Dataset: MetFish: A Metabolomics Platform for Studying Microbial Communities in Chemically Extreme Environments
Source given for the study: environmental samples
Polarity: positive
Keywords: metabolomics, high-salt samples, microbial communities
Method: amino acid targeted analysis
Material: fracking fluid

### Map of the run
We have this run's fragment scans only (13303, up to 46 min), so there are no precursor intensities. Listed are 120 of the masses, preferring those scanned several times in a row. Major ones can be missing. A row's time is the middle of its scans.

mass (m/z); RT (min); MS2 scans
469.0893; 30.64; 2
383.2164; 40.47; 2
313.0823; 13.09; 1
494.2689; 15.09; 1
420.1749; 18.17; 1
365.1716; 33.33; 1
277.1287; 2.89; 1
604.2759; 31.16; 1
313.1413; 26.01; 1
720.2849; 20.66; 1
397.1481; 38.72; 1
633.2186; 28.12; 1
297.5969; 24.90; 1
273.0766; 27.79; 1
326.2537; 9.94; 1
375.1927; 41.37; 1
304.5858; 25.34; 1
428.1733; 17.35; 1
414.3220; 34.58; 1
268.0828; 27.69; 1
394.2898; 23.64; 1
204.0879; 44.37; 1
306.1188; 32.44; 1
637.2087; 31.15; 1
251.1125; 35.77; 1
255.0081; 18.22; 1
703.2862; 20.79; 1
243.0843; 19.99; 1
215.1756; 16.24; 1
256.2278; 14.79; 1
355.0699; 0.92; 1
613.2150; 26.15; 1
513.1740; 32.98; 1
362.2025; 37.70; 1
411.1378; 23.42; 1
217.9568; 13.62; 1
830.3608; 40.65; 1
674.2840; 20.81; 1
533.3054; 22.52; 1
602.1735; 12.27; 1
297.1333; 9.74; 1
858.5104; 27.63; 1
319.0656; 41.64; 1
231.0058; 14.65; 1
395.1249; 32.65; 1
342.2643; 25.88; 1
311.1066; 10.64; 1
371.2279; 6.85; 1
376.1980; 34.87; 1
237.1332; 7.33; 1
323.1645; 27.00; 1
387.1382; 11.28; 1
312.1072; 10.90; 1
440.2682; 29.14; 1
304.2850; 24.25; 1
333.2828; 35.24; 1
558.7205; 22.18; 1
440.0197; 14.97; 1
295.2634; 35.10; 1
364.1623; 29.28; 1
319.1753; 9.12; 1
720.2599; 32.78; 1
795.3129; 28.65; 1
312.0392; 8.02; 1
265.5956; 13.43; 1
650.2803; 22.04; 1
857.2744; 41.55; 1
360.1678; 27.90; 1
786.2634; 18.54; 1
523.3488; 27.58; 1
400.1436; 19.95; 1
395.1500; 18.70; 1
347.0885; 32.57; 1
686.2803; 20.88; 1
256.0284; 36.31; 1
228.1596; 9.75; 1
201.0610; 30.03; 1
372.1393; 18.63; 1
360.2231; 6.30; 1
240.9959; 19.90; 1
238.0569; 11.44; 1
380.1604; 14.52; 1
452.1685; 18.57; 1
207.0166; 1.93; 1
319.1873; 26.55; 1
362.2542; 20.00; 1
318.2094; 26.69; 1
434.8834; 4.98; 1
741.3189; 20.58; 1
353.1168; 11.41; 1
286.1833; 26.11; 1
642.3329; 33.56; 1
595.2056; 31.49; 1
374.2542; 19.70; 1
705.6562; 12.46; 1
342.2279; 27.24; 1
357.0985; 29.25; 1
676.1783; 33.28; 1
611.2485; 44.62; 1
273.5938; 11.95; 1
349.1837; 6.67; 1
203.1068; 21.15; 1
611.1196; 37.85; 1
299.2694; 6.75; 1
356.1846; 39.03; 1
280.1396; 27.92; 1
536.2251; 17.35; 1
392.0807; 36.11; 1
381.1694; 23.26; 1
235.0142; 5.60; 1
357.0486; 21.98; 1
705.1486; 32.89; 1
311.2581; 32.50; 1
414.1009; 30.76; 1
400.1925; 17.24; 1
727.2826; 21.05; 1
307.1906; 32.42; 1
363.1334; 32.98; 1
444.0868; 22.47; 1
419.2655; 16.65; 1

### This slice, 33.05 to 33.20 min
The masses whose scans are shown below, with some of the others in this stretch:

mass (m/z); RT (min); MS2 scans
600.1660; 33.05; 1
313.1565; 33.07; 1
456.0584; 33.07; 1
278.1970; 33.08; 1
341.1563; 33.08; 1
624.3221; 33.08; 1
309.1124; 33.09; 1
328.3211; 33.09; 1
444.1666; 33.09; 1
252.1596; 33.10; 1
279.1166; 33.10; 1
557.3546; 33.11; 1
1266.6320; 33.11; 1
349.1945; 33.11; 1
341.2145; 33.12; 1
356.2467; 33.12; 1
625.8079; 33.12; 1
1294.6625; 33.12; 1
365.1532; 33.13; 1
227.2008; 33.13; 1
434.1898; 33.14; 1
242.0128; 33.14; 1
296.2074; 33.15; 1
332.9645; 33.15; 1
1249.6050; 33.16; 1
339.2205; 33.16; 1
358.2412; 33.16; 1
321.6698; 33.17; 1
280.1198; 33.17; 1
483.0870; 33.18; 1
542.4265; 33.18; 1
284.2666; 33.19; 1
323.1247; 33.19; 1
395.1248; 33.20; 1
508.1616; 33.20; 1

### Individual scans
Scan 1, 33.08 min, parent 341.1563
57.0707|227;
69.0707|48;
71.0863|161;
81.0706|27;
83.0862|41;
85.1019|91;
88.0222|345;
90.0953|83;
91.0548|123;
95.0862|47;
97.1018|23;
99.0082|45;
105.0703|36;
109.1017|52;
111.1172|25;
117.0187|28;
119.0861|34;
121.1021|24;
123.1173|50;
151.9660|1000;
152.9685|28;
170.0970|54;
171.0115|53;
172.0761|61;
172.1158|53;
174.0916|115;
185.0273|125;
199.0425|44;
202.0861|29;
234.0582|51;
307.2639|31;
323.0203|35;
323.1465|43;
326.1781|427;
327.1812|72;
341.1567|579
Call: By mass alone: 123.1173 C9H15+, 109.1017 C8H13+, 91.0548 C7H7+, 85.1019 C6H13+, 71.0863 C5H11+, 57.0707 C4H9+.

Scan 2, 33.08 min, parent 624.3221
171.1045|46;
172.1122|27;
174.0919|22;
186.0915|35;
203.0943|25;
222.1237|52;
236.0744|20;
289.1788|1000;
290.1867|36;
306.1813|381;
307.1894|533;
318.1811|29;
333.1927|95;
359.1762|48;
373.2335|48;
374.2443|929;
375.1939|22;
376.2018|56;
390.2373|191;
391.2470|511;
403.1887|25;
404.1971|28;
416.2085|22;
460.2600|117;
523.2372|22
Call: Formula C34H38FN9O2 ([M+H]+), rings plus double bonds: 20. No structure assigned.
Fragment ions: 307.1894 = C14H23N6O2+; 373.2335 = C27H30F+; 391.2470 = C17H29N9O2+•

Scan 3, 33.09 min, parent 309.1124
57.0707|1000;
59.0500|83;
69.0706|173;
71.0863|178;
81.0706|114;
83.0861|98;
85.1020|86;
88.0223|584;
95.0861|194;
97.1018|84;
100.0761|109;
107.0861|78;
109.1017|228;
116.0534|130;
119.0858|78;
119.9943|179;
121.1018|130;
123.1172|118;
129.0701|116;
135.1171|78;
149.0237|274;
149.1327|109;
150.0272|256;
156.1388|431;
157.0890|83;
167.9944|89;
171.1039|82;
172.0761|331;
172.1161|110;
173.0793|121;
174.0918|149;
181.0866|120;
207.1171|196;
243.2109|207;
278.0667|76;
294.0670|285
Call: Ion formula probably C19H17O4+.

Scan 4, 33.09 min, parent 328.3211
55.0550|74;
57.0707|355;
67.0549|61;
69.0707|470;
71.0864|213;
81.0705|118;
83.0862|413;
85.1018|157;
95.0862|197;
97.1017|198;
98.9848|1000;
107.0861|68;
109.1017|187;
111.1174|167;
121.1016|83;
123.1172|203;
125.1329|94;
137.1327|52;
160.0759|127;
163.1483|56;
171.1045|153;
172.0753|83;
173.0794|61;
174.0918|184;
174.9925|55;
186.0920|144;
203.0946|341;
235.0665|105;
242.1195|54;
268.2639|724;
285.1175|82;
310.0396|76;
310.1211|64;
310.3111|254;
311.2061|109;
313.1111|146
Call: Ion formula C20H42NO2+; adduct and structure open.
Fragment ions: 55.0550 = C4H7+; 57.0707 = C4H9+; 67.0549 = C5H7+; 69.0707 = C5H9+; 71.0864 = C5H11+; 81.0705 = C6H9+; 83.0862 = C6H11+; 85.1018 = C6H13+; 95.0862 = C7H11+; 97.1017 = C7H13+; 107.0861 = C8H11+; 109.1017 = C8H13+; 111.1174 = C8H15+; 121.1016 = C9H13+; 123.1172 = C9H15+; 125.1329 = C9H17+; 137.1327 = C10H17+; 163.1483 = C12H19+; 268.2639 = C17H34NO+ (loss of C3H8O); 310.3111 = C20H40NO+ (loss of H2O)

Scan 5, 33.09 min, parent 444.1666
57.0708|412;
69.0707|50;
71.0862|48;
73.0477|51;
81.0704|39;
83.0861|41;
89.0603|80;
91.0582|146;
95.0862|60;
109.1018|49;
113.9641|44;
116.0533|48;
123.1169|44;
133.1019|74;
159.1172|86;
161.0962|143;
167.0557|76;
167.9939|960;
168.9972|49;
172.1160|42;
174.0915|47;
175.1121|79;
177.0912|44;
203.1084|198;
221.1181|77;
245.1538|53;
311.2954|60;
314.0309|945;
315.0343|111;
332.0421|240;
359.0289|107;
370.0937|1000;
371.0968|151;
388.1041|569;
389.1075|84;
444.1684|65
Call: Precursor loses C4H8 to 388.1041. Ranked ion formulas (unconfirmed): C23H26NO8+ 0.74; C24H30NO3S2+ 0.13. If C23H26NO8+: fragments: 388.1041 C19H18NO8+, 370.0937 C19H16NO7+, 332.0421 C15H10NO8+, 314.0309 C15H8NO7+, 221.1181 C13H17O3+, 203.1084 C13H15O2+, 177.0912 C11H13O2+, 175.1121 C12H15O+, 167.0557 C5H11O6+, 161.0962 C11H13O+, 159.1172 C12H15+, 133.1019 C10H13+, 123.1169 C9H15+, 109.1018 C8H13+, 95.0862 C7H11+, 89.0603 C4H9O2+, 83.0861 C6H11+, 71.0862 C5H11+, 69.0707 C5H9+, 57.0708 C4H9+.

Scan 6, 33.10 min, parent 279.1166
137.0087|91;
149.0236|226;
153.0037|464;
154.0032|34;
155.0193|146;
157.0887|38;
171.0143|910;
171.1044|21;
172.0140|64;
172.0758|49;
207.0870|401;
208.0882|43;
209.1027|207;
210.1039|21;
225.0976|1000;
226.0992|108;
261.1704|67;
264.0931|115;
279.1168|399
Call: Ion C14H19N2O2S+, likely [M+H]+ of C14H18N2O2S; structure open. Much of the strong signal is not assigned to this ion.

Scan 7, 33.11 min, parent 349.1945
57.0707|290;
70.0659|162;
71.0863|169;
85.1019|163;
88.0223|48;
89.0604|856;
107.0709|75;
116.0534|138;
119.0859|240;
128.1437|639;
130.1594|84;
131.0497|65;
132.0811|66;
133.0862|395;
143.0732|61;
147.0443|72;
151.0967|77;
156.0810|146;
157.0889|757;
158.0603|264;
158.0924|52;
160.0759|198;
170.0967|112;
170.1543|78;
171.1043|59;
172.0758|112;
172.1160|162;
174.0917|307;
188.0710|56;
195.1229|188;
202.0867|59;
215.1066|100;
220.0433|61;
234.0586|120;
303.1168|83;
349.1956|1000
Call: By mass alone: 156.0810 C11H10N+, 132.0811 C9H10N+, 130.1594 C8H20N+, 128.1437 C8H18N+, 119.0859 C9H11+, 107.0709 C4H11O3+, 89.0604 C4H9O2+, 85.1019 C6H13+, 71.0863 C5H11+, 70.0659 C4H8N+, 57.0707 C4H9+. Often a marker: 89.0604 (polyethylene glycol unit), 70.0659 (proline immonium); isomers are possible.

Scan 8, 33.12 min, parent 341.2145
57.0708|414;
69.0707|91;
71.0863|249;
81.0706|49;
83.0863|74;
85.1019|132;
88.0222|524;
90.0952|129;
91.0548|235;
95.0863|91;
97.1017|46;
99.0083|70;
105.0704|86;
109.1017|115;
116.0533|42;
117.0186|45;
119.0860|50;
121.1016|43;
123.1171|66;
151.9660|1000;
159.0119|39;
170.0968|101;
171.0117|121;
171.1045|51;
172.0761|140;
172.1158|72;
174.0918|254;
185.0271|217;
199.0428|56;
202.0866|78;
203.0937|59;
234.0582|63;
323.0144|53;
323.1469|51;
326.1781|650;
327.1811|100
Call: Ion formula probably C19H33O3S+.

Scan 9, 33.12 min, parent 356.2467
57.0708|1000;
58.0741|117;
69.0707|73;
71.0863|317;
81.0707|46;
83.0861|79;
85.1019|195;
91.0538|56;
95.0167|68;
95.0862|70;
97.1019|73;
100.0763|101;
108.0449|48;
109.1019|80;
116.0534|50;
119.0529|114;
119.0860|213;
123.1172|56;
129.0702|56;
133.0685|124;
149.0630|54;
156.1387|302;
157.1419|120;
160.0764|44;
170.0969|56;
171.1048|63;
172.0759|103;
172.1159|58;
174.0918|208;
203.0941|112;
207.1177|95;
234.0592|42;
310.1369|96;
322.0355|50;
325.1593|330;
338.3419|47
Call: By mass alone: 129.0702 C10H9+, 123.1172 C9H15+, 119.0860 C9H11+, 109.1019 C8H13+, 100.0763 C5H10NO+, 97.1019 C7H13+, 95.0862 C7H11+, 85.1019 C6H13+, 83.0861 C6H11+, 71.0863 C5H11+, 69.0707 C5H9+, 57.0708 C4H9+.

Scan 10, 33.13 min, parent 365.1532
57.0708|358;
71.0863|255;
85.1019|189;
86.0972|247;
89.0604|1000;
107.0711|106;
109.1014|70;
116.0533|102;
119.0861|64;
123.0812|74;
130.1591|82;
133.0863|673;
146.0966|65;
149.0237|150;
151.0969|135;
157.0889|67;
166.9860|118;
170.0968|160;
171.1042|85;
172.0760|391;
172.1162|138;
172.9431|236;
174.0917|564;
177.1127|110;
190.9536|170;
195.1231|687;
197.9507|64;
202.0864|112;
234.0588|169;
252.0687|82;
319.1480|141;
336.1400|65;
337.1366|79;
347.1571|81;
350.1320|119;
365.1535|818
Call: Ion C18H25N2O4S+, likely [M+H]+ of C18H24N2O4S; structure open.
Ranked candidates for C18H24N2O4S [M+H]+: CC(C)CC(NS(=O)(=O)c1cccc2c(N(C)C)cccc12)C(=O)O 0.05; CCC(C)C(NS(=O)(=O)c1cccc2c(N(C)C)cccc12)C(=O)O 0.05; other 0.90
Fragment ions: 57.0708 = C4H9+; 71.0863 = C5H11+; 85.1019 = C6H13+; 86.0972 = C5H12N+; 107.0711 = C4H11O3+; 109.1014 = C8H13+; 116.0533 = C5H10NS+; 119.0861 = C9H11+; 123.0812 = C8H11O+; 130.1591 = C8H20N+; 146.0966 = C10H12N+; 149.0237 = C8H5O3+; 151.0969 = C6H15O4+; 172.0760 = C11H10NO+; 172.1162 = C9H18NS+; 202.0864 = C12H12NO2+; 234.0588 = C12H12NO2S+; 319.1480 = C17H23N2O2S+ (loss of CH2O2); 350.1320 = C17H22N2O4S+•; 365.1535 = C18H25N2O4S+ (precursor)

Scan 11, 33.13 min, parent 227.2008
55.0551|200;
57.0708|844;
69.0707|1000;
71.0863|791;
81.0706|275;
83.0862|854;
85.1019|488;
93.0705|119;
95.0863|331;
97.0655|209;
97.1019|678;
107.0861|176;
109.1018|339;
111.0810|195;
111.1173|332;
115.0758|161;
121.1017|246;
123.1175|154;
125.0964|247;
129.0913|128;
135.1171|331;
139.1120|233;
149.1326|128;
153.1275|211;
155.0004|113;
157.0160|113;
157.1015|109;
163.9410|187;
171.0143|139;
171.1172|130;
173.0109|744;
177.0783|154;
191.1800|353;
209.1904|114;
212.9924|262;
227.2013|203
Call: Ion formula C14H27O2+; adduct and structure open.
Fragment ions: 55.0551 = C4H7+; 57.0708 = C4H9+; 69.0707 = C5H9+; 71.0863 = C5H11+; 81.0706 = C6H9+; 83.0862 = C6H11+; 85.1019 = C6H13+; 93.0705 = C7H9+; 95.0863 = C7H11+; 97.0655 = C6H9O+; 97.1019 = C7H13+; 107.0861 = C8H11+; 109.1018 = C8H13+; 111.0810 = C7H11O+; 111.1173 = C8H15+; 115.0758 = C6H11O2+; 121.1017 = C9H13+; 123.1175 = C9H15+; 125.0964 = C8H13O+; 129.0913 = C7H13O2+ (loss of C7H14); 139.1120 = C9H15O+ (loss of C5H12O); 149.1326 = C11H17+; 153.1275 = C10H17O+ (loss of C4H10O); 191.1800 = C14H23+ (loss of 2 H2O); 209.1904 = C14H25O+ (loss of H2O); 227.2013 = C14H27O2+ (precursor)

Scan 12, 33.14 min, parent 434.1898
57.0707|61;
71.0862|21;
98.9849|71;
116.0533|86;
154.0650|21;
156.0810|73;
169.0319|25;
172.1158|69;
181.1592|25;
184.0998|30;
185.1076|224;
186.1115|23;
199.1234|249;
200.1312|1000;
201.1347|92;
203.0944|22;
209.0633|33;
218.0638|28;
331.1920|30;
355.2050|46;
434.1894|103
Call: By mass alone: 156.0810 C11H10N+, 57.0707 C4H9+. Ranked ion formulas (unconfirmed): C25H28N3O2S+ 0.39.

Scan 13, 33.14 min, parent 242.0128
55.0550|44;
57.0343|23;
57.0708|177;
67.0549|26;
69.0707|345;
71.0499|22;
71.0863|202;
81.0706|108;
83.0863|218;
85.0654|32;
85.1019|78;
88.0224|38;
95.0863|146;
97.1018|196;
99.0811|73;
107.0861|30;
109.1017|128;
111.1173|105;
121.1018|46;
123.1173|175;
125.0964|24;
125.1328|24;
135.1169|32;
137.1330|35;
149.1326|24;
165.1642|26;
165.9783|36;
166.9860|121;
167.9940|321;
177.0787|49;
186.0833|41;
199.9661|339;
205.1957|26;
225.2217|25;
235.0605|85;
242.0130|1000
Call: Ion formula probably C10H12NS3+.

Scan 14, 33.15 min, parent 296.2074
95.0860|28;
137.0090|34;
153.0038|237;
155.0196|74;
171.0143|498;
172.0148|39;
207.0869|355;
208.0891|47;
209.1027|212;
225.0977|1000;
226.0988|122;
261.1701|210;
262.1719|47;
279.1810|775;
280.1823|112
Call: Precursor loses NH3 to 279.1810, H2O + NH3 to 261.1701.

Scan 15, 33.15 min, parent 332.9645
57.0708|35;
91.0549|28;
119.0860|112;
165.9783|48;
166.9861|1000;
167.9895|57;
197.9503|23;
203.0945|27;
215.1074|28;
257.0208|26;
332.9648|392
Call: Possibly a dimer of the ion at 166.9861. Ranked ion formulas (unconfirmed): C10H6FN2O6S2+ 0.56. The first would be C10H5FN2O6S2 as [M+H]+.

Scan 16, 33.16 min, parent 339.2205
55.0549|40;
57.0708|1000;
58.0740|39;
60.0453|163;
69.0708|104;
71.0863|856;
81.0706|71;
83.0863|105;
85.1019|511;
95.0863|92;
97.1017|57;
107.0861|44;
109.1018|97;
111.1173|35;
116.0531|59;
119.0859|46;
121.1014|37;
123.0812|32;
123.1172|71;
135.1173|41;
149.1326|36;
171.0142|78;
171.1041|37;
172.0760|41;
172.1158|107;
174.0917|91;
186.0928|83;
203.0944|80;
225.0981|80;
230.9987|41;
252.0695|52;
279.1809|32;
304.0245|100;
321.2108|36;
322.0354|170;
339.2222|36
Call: By mass alone: 123.1172 C9H15+, 109.1018 C8H13+, 97.1017 C7H13+, 95.0863 C7H11+, 85.1019 C6H13+, 83.0863 C6H11+, 81.0706 C6H9+, 71.0863 C5H11+, 69.0708 C5H9+, 60.0453 C2H6NO+, 57.0708 C4H9+. Ranked ion formulas (unconfirmed): C17H31N4OS+ 0.36.

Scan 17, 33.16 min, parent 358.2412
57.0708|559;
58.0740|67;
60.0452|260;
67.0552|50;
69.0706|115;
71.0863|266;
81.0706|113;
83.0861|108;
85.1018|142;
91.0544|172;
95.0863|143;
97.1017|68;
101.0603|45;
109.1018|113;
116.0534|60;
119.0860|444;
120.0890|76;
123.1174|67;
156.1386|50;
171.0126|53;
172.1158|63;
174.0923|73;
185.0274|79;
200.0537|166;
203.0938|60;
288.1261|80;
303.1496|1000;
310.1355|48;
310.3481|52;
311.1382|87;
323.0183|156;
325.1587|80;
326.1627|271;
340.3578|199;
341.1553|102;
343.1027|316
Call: Ion formula C19H36NO3S+; adduct and structure open.
Fragment ions: 57.0708 = C4H9+; 67.0552 = C5H7+; 69.0706 = C5H9+; 71.0863 = C5H11+; 81.0706 = C6H9+; 83.0861 = C6H11+; 85.1018 = C6H13+; 91.0544 = C7H7+; 95.0863 = C7H11+; 97.1017 = C7H13+; 101.0603 = C5H9O2+; 109.1018 = C8H13+; 119.0860 = C9H11+; 123.1174 = C9H15+; 156.1386 = C9H18NO+; 171.0126 = C7H7O3S+; 172.1158 = C9H18NS+; 185.0274 = C8H9O3S+

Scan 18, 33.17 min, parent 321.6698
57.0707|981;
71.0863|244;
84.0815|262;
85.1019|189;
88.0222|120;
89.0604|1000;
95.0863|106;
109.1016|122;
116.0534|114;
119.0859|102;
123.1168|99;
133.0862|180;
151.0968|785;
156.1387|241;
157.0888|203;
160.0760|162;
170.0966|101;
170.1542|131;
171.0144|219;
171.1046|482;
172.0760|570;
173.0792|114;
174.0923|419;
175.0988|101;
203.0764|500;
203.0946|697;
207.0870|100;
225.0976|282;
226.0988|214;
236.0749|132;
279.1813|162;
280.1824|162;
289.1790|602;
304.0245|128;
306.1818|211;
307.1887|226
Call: By mass alone: 119.0859 C9H11+, 109.1016 C8H13+, 95.0863 C7H11+, 89.0604 C4H9O2+, 85.1019 C6H13+, 84.0815 C5H10N+, 71.0863 C5H11+, 57.0707 C4H9+. Often a marker: 89.0604 (polyethylene glycol unit), 84.0815 (lysine or pipecolate immonium); isomers are possible.

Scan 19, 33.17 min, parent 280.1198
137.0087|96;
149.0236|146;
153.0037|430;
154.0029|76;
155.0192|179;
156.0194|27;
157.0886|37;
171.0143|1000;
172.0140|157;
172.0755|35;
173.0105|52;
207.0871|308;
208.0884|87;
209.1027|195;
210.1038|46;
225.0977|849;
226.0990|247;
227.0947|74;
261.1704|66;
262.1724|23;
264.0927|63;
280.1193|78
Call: Ion formula probably C14H19N2O2S+. The selected precursor is its M+1 isotope peak.

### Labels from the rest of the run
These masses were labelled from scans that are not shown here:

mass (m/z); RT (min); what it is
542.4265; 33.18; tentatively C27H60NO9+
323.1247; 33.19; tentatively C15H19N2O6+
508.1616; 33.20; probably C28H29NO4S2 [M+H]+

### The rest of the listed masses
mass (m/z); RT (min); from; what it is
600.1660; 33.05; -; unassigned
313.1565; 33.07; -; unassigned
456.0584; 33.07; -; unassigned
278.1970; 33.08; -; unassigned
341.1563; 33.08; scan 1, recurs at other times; unassigned (perhaps background, or a peak's tail)
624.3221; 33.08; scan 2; probably C34H38FN9O2 [M+H]+
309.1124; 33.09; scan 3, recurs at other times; tentatively C19H17O4+ (perhaps background, or a peak's tail)
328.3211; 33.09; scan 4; C20H42NO2+
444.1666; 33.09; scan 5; unassigned
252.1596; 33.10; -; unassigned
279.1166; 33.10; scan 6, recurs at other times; probably C14H18N2O2S [M+H]+ (the spectrum may be mixed) (perhaps background, or a peak's tail)
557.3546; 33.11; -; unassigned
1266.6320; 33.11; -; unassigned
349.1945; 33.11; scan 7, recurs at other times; unassigned (perhaps background, or a peak's tail)
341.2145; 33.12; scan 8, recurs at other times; tentatively C19H33O3S+ (perhaps background, or a peak's tail)
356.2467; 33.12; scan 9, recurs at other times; unassigned (perhaps background, or a peak's tail)
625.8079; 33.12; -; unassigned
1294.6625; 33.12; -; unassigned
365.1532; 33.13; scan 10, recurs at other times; probably C18H24N2O4S [M+H]+ (perhaps background, or a peak's tail)
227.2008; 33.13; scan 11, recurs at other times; C14H27O2+ (perhaps background, or a peak's tail)
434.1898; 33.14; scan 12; unassigned
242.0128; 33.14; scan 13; tentatively C10H12NS3+
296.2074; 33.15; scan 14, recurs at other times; unassigned (perhaps background, or a peak's tail)
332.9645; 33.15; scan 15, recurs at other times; unassigned (perhaps background, or a peak's tail)
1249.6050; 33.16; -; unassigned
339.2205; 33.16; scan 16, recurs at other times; unassigned (perhaps background, or a peak's tail)
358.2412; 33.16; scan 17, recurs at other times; C19H36NO3S+ (perhaps background, or a peak's tail)
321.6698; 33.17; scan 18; unassigned
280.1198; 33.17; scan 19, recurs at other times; perhaps an isotope peak of C14H19N2O2S+ (perhaps background, or a peak's tail)
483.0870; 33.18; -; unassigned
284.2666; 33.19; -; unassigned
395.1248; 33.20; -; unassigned